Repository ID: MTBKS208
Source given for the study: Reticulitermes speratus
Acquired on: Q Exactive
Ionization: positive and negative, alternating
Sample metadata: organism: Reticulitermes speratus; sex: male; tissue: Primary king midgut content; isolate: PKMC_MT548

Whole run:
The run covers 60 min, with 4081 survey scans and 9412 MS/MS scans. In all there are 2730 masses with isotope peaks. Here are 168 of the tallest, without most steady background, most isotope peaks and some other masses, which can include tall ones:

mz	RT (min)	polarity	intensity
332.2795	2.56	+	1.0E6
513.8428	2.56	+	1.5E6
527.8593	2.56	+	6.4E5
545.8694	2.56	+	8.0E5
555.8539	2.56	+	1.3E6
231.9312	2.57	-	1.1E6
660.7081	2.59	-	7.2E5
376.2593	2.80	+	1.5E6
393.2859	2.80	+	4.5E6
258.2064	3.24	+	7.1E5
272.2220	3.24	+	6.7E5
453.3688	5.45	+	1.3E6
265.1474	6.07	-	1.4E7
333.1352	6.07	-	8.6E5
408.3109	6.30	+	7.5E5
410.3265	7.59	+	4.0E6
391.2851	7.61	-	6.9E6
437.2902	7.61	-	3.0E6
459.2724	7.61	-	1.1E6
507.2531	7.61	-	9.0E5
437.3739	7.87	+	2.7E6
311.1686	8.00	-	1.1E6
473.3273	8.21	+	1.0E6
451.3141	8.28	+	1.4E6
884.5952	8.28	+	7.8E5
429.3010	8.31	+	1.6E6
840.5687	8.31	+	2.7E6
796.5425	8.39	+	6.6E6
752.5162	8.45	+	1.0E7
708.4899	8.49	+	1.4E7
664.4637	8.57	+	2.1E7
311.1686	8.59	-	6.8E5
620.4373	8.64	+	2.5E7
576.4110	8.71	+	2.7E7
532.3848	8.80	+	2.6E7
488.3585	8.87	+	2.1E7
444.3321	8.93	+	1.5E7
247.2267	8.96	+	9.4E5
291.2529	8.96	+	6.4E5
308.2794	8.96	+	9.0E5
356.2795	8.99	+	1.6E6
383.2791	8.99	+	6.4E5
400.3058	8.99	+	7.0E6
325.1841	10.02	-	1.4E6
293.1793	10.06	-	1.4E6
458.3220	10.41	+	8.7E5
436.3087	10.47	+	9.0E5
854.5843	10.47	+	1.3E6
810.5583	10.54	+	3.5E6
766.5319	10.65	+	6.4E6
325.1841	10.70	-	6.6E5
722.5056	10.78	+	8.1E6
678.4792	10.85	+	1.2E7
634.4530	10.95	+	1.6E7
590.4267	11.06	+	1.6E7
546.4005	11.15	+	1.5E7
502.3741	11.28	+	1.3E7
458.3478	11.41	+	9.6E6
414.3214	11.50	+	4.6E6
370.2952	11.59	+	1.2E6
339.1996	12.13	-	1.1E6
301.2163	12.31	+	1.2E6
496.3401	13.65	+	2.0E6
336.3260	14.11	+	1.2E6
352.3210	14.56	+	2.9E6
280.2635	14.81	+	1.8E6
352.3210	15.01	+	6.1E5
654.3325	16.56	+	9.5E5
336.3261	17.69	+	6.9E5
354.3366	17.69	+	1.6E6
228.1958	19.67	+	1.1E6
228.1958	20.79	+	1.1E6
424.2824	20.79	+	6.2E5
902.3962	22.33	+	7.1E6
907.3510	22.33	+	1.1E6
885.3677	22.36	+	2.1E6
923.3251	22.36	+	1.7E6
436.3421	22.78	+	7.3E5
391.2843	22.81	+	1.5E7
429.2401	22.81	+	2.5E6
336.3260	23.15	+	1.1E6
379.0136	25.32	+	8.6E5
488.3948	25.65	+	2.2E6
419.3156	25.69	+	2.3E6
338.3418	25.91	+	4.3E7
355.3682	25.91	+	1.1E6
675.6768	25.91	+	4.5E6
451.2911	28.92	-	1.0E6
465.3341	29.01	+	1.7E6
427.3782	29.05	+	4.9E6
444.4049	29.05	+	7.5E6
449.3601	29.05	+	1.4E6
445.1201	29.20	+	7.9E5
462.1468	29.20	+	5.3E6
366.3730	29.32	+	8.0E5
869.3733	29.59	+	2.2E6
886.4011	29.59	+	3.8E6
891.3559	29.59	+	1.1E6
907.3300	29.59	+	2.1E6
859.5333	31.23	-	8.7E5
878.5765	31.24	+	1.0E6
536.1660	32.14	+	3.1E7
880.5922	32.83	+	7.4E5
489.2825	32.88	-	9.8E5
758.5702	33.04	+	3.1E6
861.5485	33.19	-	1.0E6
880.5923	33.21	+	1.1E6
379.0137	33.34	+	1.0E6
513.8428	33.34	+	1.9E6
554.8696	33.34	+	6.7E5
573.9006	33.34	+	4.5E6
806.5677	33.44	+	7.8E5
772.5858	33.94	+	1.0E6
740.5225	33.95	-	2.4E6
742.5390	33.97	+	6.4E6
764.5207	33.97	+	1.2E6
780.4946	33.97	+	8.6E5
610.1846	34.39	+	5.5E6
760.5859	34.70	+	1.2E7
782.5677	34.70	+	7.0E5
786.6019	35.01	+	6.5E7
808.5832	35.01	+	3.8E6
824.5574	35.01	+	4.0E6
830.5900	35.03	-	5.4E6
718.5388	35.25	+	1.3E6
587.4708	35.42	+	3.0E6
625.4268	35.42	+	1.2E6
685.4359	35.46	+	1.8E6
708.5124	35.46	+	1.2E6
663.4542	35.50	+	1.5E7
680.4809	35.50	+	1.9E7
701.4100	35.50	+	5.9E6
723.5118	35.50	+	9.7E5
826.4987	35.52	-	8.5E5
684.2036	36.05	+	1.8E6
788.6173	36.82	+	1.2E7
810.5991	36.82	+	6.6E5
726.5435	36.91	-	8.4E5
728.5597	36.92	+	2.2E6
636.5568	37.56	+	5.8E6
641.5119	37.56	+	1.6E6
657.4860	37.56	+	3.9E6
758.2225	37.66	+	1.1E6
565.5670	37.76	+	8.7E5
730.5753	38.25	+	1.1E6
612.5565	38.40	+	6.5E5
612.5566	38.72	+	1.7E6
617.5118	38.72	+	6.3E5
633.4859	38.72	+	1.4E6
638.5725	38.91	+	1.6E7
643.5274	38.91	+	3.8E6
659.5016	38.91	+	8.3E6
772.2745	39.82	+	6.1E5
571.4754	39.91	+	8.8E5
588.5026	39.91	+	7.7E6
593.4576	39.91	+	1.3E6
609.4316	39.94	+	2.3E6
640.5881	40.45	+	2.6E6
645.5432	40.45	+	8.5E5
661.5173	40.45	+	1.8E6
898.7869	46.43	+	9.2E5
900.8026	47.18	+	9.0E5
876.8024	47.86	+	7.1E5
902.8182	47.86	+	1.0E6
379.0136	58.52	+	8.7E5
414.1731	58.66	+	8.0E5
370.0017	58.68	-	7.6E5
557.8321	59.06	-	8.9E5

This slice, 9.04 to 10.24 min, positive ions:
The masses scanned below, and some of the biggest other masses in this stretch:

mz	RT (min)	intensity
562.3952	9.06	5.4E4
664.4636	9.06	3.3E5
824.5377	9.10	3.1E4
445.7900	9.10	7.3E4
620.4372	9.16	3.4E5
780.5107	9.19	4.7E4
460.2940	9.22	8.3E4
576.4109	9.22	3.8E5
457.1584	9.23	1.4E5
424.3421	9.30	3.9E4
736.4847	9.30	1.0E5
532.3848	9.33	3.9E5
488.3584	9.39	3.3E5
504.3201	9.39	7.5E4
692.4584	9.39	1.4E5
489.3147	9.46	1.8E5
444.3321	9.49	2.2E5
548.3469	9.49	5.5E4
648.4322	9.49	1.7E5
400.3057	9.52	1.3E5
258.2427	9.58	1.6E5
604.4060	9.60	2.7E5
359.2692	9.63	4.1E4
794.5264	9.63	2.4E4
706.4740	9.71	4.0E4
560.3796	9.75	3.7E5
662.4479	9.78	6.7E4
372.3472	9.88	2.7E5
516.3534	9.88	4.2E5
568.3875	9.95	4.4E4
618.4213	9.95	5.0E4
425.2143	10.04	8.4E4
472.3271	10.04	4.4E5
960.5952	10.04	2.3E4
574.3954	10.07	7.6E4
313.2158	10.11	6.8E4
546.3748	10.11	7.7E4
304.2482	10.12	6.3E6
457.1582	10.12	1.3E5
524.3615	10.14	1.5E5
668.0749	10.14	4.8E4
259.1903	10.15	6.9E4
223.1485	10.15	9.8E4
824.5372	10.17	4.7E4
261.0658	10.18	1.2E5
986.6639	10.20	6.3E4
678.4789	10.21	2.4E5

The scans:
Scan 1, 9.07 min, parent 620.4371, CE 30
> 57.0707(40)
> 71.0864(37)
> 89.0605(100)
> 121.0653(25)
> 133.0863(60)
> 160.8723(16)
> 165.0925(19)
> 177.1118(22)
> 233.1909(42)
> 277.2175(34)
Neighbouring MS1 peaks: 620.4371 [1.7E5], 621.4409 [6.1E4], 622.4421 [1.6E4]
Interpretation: C32H62NO10+; most likely C32H58O10 as [M+NH4]+. No structure assigned.
Candidates for C32H58O10 [M+NH4]+, with the chance of each:
Igepal CA, CC(C)(C)CC(C)(C)c1ccc(OCCOCCOCCOCCOCCOCCOCCOCCOCCO)cc1 0.48
CCCCCCCCc1ccc(OCCOCCOCCOCCOCCOCCOCCOCCOCCO)cc1 0.10
none of these 0.42
Assigned peaks:
277.2175: C18H29O2+
233.1909: C16H25O+
177.1118: C8H17O4+
165.0925: C10H13O2+
133.0863: C6H13O3+
121.0653: C8H9O+
89.0605: C4H9O2+
71.0864: C5H11+
57.0707: C4H9+

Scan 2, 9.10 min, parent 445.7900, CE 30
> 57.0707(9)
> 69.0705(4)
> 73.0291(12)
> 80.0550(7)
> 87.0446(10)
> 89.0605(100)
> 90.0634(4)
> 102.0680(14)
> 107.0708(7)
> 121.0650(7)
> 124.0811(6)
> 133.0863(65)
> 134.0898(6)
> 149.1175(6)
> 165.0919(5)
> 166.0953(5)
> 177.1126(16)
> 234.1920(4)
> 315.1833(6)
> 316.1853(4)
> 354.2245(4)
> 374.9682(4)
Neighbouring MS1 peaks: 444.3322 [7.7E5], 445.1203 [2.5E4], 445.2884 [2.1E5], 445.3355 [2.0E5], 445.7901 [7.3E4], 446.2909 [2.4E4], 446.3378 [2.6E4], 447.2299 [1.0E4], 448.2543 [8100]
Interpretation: Formula: undetermined. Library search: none. The spectrum may be mixed.

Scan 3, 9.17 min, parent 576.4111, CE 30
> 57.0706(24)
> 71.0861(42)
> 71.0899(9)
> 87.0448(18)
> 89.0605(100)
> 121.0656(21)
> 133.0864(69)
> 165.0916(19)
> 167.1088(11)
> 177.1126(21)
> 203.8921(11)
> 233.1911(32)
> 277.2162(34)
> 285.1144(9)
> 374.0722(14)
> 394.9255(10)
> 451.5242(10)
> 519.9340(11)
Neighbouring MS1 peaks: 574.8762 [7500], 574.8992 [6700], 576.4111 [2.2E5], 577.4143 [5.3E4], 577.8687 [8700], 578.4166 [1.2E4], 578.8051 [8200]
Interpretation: Tentatively Anapoe-X-114, CC(C)(C)CC(C)(C)c1ccc(OCCOCCOCCOCCOCCOCCOCCOCCO)cc1 or a related isomer (C30H54O9, [M+NH4]+).
Candidates for C30H54O9 [M+NH4]+, with the chance of each:
Anapoe-X-114, CC(C)(C)CC(C)(C)c1ccc(OCCOCCOCCOCCOCCOCCOCCOCCO)cc1 0.31
CCCCCCCCc1ccc(OCCOCCOCCOCCOCCOCCOCCOCCO)cc1 0.11
none of these 0.58
Assigned peaks:
277.2162: C18H29O2+
233.1911: C16H25O+
177.1126: C8H17O4+
165.0916: C10H13O2+
133.0864: C6H13O3+
121.0656: C8H9O+
89.0605: C4H9O2+
87.0448: C4H7O2+
71.0861: C5H11+
57.0706: C4H9+

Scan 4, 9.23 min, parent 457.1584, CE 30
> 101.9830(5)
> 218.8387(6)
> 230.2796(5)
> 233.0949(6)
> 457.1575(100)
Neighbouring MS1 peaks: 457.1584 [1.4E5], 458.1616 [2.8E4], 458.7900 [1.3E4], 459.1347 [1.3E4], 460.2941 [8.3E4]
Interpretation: C21H26N2NaO8+; most likely C21H26N2O8 as [M+Na]+. No structure assigned. Class: Benzene and substituted derivatives. This ion alone may not settle the call.
Assigned peaks:
457.1575: precursor
233.0949: C15H14NaO+
101.9830: C2NO4+

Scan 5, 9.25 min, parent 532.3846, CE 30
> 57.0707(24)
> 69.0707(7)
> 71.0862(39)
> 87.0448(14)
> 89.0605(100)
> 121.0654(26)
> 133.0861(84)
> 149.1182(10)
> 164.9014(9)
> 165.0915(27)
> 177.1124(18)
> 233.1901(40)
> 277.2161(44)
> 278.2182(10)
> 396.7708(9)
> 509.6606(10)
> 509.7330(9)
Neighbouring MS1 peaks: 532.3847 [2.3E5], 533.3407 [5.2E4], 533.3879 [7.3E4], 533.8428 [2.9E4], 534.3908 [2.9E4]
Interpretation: Tentatively CC(C)(C)CC(C)(C)c1ccc(OCCOCCOCCOCCOCCOCCOCCO)cc1 or a related isomer (C28H50O8, [M+NH4]+). Class: Benzene and substituted derivatives.
Candidates for C28H50O8 [M+NH4]+, with the chance of each:
CC(C)(C)CC(C)(C)c1ccc(OCCOCCOCCOCCOCCOCCOCCO)cc1 0.45
none of these 0.55
Assigned peaks:
277.2161: C18H29O2+
233.1901: C16H25O+
165.0915: C10H13O2+
149.1182: C7H17O3+
121.0654: C8H9O+
87.0448: C4H7O2+
71.0862: C5H11+
69.0707: C5H9+
57.0707: C4H9+

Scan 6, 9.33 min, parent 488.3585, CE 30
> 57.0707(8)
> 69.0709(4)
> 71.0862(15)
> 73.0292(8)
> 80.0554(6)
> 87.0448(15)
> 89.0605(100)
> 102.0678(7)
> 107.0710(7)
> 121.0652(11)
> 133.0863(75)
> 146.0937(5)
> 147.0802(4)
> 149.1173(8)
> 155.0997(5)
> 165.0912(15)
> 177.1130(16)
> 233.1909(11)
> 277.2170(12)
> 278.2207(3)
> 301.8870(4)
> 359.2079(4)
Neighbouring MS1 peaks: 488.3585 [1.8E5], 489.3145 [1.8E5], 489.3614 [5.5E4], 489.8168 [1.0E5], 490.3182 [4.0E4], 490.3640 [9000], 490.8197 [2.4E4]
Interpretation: [M+NH4]+ of C26H46O7; best candidate, uncertain: CC(C)(C)CC(C)(C)c1ccc(OCCOCCOCCOCCOCCOCCO)cc1. Class: Benzene and substituted derivatives.
Candidates for C26H46O7 [M+NH4]+, with the chance of each:
CC(C)(C)CC(C)(C)c1ccc(OCCOCCOCCOCCOCCOCCO)cc1 0.61
none of these 0.39
Assigned peaks:
359.2079: C18H31O7+
233.1909: C16H25O+
165.0912: C10H13O2+
149.1173: C7H17O3+
121.0652: C8H9O+
107.0710: C4H11O3+
87.0448: C4H7O2+
73.0292: C3H5O2+
71.0862: C5H11+
69.0709: C5H9+
57.0707: C4H9+

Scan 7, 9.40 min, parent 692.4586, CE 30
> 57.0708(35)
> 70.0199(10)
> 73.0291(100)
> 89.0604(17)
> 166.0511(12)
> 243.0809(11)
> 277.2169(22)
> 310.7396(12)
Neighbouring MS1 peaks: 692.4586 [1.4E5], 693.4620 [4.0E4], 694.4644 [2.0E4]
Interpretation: C35H66NO12+; most likely C35H62O12 as [M+NH4]+. No structure assigned. Class: Benzene and substituted derivatives.
Candidates for C35H62O12 [M+NH4]+, with the chance of each:
CC(C)(C)CC(C)(C)c1ccc(OCCOCCOCCOCCOCCOCCOCCOCCOCCOCCOC=O)cc1 (in silico) 0.15
none of these 0.85
Assigned peaks:
277.2169: C18H29O2+
243.0809: C18H11O+
166.0511: C8H8NO3+
89.0604: C4H9O2+
73.0291: C3H5O2+
57.0708: C4H9+

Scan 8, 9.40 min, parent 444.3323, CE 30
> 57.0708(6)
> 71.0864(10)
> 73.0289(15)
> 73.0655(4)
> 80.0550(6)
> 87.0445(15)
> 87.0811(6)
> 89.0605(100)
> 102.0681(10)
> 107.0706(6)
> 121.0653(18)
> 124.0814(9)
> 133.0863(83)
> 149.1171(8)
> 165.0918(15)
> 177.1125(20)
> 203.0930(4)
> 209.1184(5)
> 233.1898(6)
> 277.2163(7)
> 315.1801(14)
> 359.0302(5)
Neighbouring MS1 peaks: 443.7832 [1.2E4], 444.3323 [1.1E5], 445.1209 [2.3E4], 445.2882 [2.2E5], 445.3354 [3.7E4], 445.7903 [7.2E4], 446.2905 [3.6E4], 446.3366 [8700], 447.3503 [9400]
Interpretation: Tentative composition C24H46NO6+.
Assigned peaks:
233.1898: C16H25O+
209.1184: C12H17O3+
165.0918: C10H13O2+
149.1171: C7H17O3+
121.0653: C8H9O+
107.0706: C4H11O3+
87.0811: C5H11O+
87.0445: C4H7O2+
73.0289: C3H5O2+
71.0864: C5H11+
57.0708: C4H9+

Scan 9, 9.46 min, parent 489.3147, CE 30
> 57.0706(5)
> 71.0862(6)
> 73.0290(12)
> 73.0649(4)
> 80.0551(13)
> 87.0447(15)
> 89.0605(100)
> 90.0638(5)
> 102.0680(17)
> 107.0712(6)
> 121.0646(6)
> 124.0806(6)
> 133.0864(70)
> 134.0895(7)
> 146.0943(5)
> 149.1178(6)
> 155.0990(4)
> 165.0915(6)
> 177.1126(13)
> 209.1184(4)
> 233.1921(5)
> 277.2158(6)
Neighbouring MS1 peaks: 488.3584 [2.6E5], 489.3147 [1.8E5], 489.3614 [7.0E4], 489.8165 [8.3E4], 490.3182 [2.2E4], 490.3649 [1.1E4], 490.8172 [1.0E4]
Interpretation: Formula: undetermined. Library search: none.

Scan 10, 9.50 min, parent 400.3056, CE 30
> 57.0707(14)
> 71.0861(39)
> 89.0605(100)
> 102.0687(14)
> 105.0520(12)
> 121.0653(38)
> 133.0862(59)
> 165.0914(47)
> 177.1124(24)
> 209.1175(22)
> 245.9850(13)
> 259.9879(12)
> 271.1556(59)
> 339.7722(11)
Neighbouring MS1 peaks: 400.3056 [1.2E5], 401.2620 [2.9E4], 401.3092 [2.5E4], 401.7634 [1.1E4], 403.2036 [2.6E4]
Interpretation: Tentatively Triton X-45(n=4), CC(C)(C)CC(C)(C)c1ccc(OCCOCCOCCOCCO)cc1 or a related isomer (C22H38O5, [M+NH4]+). Class: Benzene and substituted derivatives.
Candidates for C22H38O5 [M+NH4]+, with the chance of each:
Triton X-45(n=4), CC(C)(C)CC(C)(C)c1ccc(OCCOCCOCCOCCO)cc1 0.40
none of these 0.60
Assigned peaks:
271.1556: C14H23O5+
209.1175: C12H17O3+
165.0914: C10H13O2+
121.0653: C8H9O+
71.0861: C5H11+
57.0707: C4H9+

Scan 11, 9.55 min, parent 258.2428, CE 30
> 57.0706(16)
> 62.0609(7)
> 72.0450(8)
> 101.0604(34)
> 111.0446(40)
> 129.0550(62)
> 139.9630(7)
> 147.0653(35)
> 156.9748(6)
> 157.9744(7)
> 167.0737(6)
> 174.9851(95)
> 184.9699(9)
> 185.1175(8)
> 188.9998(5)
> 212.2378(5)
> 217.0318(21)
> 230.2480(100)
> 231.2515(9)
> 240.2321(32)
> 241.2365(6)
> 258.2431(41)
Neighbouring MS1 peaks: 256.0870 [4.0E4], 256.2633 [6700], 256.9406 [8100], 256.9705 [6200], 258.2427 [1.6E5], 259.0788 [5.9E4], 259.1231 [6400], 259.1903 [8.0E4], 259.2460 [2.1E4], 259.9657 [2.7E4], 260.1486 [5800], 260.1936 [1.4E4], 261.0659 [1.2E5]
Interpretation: C15H32NO2+; most likely C15H31NO2 as [M+H]+. No structure assigned.

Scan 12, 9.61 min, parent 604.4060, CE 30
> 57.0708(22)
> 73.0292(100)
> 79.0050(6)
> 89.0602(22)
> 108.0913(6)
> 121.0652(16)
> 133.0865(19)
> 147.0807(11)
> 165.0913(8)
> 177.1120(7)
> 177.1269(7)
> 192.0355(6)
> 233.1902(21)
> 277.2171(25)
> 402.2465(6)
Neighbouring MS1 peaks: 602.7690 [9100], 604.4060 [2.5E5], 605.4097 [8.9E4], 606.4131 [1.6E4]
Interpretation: C31H58NO10+; most likely C31H54O10 as [M+NH4]+. No structure assigned.
Candidates for C31H54O10 [M+NH4]+, with the chance of each:
CC(C)(C)CC(C)(C)c1ccc(OCCOCCOCCOCCOCCOCCOCCOCCOC=O)cc1 (in silico) 0.17
none of these 0.83
Assigned peaks:
277.2171: C18H29O2+
233.1902: C16H25O+
177.1120: C8H17O4+
165.0913: C10H13O2+
147.0807: C10H11O+
133.0865: C6H13O3+
121.0652: C8H9O+
89.0602: C4H9O2+
73.0292: C3H5O2+
57.0708: C4H9+

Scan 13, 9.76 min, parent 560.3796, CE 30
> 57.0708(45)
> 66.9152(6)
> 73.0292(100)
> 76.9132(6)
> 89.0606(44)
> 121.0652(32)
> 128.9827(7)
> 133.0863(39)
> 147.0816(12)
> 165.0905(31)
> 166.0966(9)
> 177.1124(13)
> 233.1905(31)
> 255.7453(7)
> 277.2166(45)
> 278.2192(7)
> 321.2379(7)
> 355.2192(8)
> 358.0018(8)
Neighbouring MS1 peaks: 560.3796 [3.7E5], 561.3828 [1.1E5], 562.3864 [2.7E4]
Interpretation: C29H54NO9+; most likely C29H50O9 as [M+NH4]+. No structure assigned. Class: Benzene and substituted derivatives.
Candidates for C29H50O9 [M+NH4]+, with the chance of each:
CC(C)(C)CC(C)(C)c1ccc(OCCOCCOCCOCCOCCOCCOCCOC=O)cc1 (in silico) 0.16
none of these 0.84
Assigned peaks:
277.2166: C18H29O2+
233.1905: C16H25O+
177.1124: C8H17O4+
165.0905: C10H13O2+
147.0816: C10H11O+
133.0863: C6H13O3+
128.9827: C4HO5+
121.0652: C8H9O+
89.0606: C4H9O2+
73.0292: C3H5O2+
57.0708: C4H9+

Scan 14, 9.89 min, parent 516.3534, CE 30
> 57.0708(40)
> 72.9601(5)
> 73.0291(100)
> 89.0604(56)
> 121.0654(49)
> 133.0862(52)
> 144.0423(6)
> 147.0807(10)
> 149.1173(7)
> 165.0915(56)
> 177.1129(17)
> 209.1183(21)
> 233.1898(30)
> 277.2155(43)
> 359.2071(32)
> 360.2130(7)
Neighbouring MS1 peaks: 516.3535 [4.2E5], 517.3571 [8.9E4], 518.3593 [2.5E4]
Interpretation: C27H50NO8+; most likely C27H46O8 as [M+NH4]+. No structure assigned.
Candidates for C27H46O8 [M+NH4]+, with the chance of each:
CC(C)(C)CC(C)(C)c1ccc(OCCOCCOCCOCCOCCOCCOC=O)cc1 (in silico) 0.16
none of these 0.84
Assigned peaks:
359.2071: C18H31O7+
233.1898: C16H25O+
209.1183: C12H17O3+
165.0915: C10H13O2+
149.1173: C7H17O3+
147.0807: C10H11O+
121.0654: C8H9O+
73.0291: C3H5O2+
57.0708: C4H9+

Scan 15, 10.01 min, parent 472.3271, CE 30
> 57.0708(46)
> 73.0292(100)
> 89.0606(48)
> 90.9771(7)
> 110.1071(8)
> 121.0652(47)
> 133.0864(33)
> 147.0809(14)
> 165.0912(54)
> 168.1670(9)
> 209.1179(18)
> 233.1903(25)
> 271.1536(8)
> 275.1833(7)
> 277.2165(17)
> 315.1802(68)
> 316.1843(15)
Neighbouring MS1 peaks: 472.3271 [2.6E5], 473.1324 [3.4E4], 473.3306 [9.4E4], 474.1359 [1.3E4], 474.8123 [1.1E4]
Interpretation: C25H46NO7+; most likely C25H42O7 as [M+NH4]+. No structure assigned. Class: Benzene and substituted derivatives.
Candidates for C25H42O7 [M+NH4]+, with the chance of each:
CC(C)(C)CC(C)(C)c1ccc(OCCOCCOCCOCCOCCOC=O)cc1 (in silico) 0.17
none of these 0.83
Assigned peaks:
315.1802: C16H27O6+
277.2165: C18H29O2+
233.1903: C16H25O+
209.1179: C12H17O3+
165.0912: C10H13O2+
147.0809: C10H11O+
121.0652: C8H9O+
73.0292: C3H5O2+
57.0708: C4H9+

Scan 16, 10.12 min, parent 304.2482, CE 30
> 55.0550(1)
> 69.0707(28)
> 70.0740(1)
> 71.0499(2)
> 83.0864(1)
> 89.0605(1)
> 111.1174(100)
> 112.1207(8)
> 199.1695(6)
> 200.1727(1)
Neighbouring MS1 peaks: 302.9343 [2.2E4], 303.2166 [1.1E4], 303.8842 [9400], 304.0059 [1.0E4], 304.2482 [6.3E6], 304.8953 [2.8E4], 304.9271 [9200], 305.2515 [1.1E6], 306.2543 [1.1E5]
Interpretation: Likely 2,2,4-Trimethyl-1,3-pentadienol diisobutyrate, CC(C)C(=O)OCC(C)(C)C(OC(=O)C(C)C)C(C)C (C16H30O4, [M+NH4]+). Class: Carboxylic acids and derivatives.
Candidates for C16H30O4 [M+NH4]+, with the chance of each:
2,2,4-Trimethyl-1,3-pentadienol diisobutyrate, CC(C)C(=O)OCC(C)(C)C(OC(=O)C(C)C)C(C)C 0.87
(3-butanoyloxy-2,2,4-trimethylpentyl) butanoate, CCCC(=O)OCC(C)(C)C(OC(=O)CCC)C(C)C 0.04
none of these 0.09
Assigned peaks:
199.1695: C12H23O2+
111.1174: C8H15+
69.0707: C5H9+

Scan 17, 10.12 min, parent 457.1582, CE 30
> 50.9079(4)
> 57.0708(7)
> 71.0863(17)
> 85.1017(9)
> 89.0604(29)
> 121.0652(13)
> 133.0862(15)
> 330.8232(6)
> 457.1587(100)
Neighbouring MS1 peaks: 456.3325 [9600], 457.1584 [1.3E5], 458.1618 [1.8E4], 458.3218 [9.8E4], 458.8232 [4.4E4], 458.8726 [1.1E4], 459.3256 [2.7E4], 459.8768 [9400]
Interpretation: C21H26N2NaO8+; most likely C21H26N2O8 as [M+Na]+. No structure assigned. Class: Benzene and substituted derivatives. This ion alone may not settle the call.
Assigned peaks:
457.1587: precursor
133.0862: C6H13O3+
121.0652: C8H9O+
89.0604: C4H9O2+
85.1017: C6H13+
71.0863: C5H11+
57.0708: C4H9+

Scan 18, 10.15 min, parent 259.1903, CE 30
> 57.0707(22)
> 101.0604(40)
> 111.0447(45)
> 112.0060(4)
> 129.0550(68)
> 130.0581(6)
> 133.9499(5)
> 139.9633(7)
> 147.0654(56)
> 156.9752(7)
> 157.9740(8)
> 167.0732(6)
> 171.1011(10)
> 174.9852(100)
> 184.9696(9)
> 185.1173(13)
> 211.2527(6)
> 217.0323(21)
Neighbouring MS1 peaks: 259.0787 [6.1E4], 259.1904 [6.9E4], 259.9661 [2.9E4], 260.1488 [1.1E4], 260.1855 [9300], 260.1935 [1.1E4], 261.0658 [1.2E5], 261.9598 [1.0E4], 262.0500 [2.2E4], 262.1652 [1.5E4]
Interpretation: [M+H]+ of C14H26O4; best candidate, uncertain: dibutyladipate, CCCCOC(=O)CCCCC(=O)OCCCC. Class: Fatty Acyls. The spectrum may be mixed.
Candidates for C14H26O4 [M+H]+, with the chance of each:
dibutyladipate, CCCCOC(=O)CCCCC(=O)OCCCC 0.54
Diisobutyl adipate, CC(C)COC(=O)CCCCC(=O)OCC(C)C 0.19
none of these 0.27
Assigned peaks:
185.1173: C10H17O3+
171.1011: C9H15O3+
147.0654: C6H11O4+
129.0550: C6H9O3+
111.0447: C6H7O2+
101.0604: C5H9O2+
57.0707: C4H9+

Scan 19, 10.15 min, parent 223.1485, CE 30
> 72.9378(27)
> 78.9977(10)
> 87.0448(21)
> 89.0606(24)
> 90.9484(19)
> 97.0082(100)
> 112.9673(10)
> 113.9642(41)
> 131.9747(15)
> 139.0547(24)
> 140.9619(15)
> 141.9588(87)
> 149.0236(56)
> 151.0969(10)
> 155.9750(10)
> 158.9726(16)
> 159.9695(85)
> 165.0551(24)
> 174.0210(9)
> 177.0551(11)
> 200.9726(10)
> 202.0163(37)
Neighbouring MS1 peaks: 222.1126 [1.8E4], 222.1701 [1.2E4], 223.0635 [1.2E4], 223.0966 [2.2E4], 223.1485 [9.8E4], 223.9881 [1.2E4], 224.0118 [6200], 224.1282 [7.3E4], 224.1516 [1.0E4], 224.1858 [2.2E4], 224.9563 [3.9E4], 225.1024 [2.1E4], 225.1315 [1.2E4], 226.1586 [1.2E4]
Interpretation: Formula: undetermined. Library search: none.

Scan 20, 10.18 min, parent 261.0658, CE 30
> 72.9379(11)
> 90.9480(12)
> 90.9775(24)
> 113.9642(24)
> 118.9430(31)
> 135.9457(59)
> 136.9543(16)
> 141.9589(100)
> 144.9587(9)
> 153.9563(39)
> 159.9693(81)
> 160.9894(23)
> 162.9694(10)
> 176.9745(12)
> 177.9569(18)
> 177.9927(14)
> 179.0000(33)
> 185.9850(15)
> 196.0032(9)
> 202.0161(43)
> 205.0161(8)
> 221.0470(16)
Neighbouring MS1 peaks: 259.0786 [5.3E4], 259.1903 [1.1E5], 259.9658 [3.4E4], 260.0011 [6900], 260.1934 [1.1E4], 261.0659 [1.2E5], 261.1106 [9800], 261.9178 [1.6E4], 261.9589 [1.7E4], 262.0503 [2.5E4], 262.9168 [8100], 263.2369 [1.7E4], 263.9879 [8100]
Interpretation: Probably not a sample metabolite as such: iron adduct ion, FeC9H19NO4+.

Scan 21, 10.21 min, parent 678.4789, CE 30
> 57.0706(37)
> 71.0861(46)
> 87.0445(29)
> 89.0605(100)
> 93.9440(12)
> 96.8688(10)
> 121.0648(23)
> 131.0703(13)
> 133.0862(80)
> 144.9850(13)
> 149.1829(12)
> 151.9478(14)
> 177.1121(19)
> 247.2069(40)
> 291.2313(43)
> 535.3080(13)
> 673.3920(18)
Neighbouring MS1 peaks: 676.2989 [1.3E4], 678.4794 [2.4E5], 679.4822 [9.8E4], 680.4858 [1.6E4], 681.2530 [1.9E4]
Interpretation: C35H68NO11+; most likely C35H64O11 as [M+NH4]+. No structure assigned. Class: Phenol ethers.
Candidates for C35H64O11 [M+NH4]+, with the chance of each:
CCCCCCCCCc1ccc(OCCOCCOCCOCCOCCOCCOCCOCCOCCOCCO)cc1 0.29
CCCCCCC(C)(C)c1ccc(OCCOCCOCCOCCOCCOCCOCCOCCOCCOCCO)cc1 0.14
CC(C)C(C)CC(C)(C)c1ccc(OCCOCCOCCOCCOCCOCCOCCOCCOCCOCCO)cc1 0.06
CC(C)CCCCCCc1ccc(OCCOCCOCCOCCOCCOCCOCCOCCOCCOCCO)cc1 0.03
none of these 0.48
Assigned peaks:
247.2069: C17H27O+
177.1121: C8H17O4+
133.0862: C6H13O3+
131.0703: C6H11O3+
121.0648: C8H9O+
89.0605: C4H9O2+
87.0445: C4H7O2+
71.0861: C5H11+
57.0706: C4H9+

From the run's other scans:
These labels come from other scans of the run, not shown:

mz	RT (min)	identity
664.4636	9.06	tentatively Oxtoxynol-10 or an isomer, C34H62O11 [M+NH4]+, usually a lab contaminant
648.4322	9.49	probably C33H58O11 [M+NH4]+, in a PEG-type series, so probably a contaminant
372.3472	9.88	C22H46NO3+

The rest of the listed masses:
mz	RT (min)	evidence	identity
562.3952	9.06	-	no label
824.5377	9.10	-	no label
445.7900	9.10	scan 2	no label
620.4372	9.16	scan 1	probably C32H58O10 [M+NH4]+, in a PEG-type series, so probably a contaminant
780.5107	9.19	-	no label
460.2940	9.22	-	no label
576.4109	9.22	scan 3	tentatively Anapoe-X-114 or an isomer, C30H54O9 [M+NH4]+, usually a lab contaminant
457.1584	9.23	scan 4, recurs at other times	probably C21H26N2O8 [M+Na]+ (perhaps background, or a peak's tail)
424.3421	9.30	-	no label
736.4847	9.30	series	likely a PEG-type polymer or detergent, one of a series with steps of C2H4O
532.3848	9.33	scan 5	tentatively CC(C)(C)CC(C)(C)c1ccc(OCCOCCOCCOCCOCCOCCOCCO)cc1 or an isomer, C28H50O8 [M+NH4]+, usually a lab contaminant
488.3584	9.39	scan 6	tentatively CC(C)(C)CC(C)(C)c1ccc(OCCOCCOCCOCCOCCOCCO)cc1, C26H46O7 [M+NH4]+, usually a lab contaminant
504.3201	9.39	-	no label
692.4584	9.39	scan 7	probably C35H62O12 [M+NH4]+, in a PEG-type series, so probably a contaminant
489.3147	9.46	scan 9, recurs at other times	no label (perhaps background, or a peak's tail)
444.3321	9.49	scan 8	tentatively C24H46NO6+, in a PEG-type series, so probably a contaminant
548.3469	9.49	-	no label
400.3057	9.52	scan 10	tentatively Triton X-45(n=4) or an isomer, C22H38O5 [M+NH4]+, usually a lab contaminant
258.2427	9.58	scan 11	probably C15H31NO2 [M+H]+
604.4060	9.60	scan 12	probably C31H54O10 [M+NH4]+, in a PEG-type series, so probably a contaminant
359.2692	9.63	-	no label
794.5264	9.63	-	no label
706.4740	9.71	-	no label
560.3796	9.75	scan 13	probably C29H50O9 [M+NH4]+, in a PEG-type series, so probably a contaminant
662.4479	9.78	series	likely a PEG-type polymer or detergent, one of a series with steps of C2H4O
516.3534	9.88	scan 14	probably C27H46O8 [M+NH4]+, in a PEG-type series, so probably a contaminant
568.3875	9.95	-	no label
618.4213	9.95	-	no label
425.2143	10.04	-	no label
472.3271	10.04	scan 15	probably C25H42O7 [M+NH4]+, in a PEG-type series, so probably a contaminant
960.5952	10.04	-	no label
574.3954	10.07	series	likely a PEG-type polymer or detergent, one of a series with steps of C2H4O
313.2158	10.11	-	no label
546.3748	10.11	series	likely a PEG-type polymer or detergent, one of a series with steps of C2H4O
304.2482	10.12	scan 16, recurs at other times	likely 2,2,4-Trimethyl-1,3-pentadienol diisobutyrate, C16H30O4 [M+NH4]+, usually a lab contaminant (perhaps background, or a peak's tail)
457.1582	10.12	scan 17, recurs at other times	probably C21H26N2O8 [M+Na]+ (perhaps background, or a peak's tail)
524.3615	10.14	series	likely a PEG-type polymer or detergent, one of a series with steps of C2H4O
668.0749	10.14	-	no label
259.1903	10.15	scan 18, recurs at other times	tentatively dibutyladipate, C14H26O4 [M+H]+ (the spectrum may be mixed), usually a lab contaminant (perhaps background, or a peak's tail)
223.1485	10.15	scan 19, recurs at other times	no label (perhaps background, or a peak's tail)
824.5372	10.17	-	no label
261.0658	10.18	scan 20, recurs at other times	probably an iron adduct ion (perhaps background, or a peak's tail)
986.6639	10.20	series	likely a PEG-type polymer or detergent, one of a series with steps of C2H4O
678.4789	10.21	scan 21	probably C35H64O11 [M+NH4]+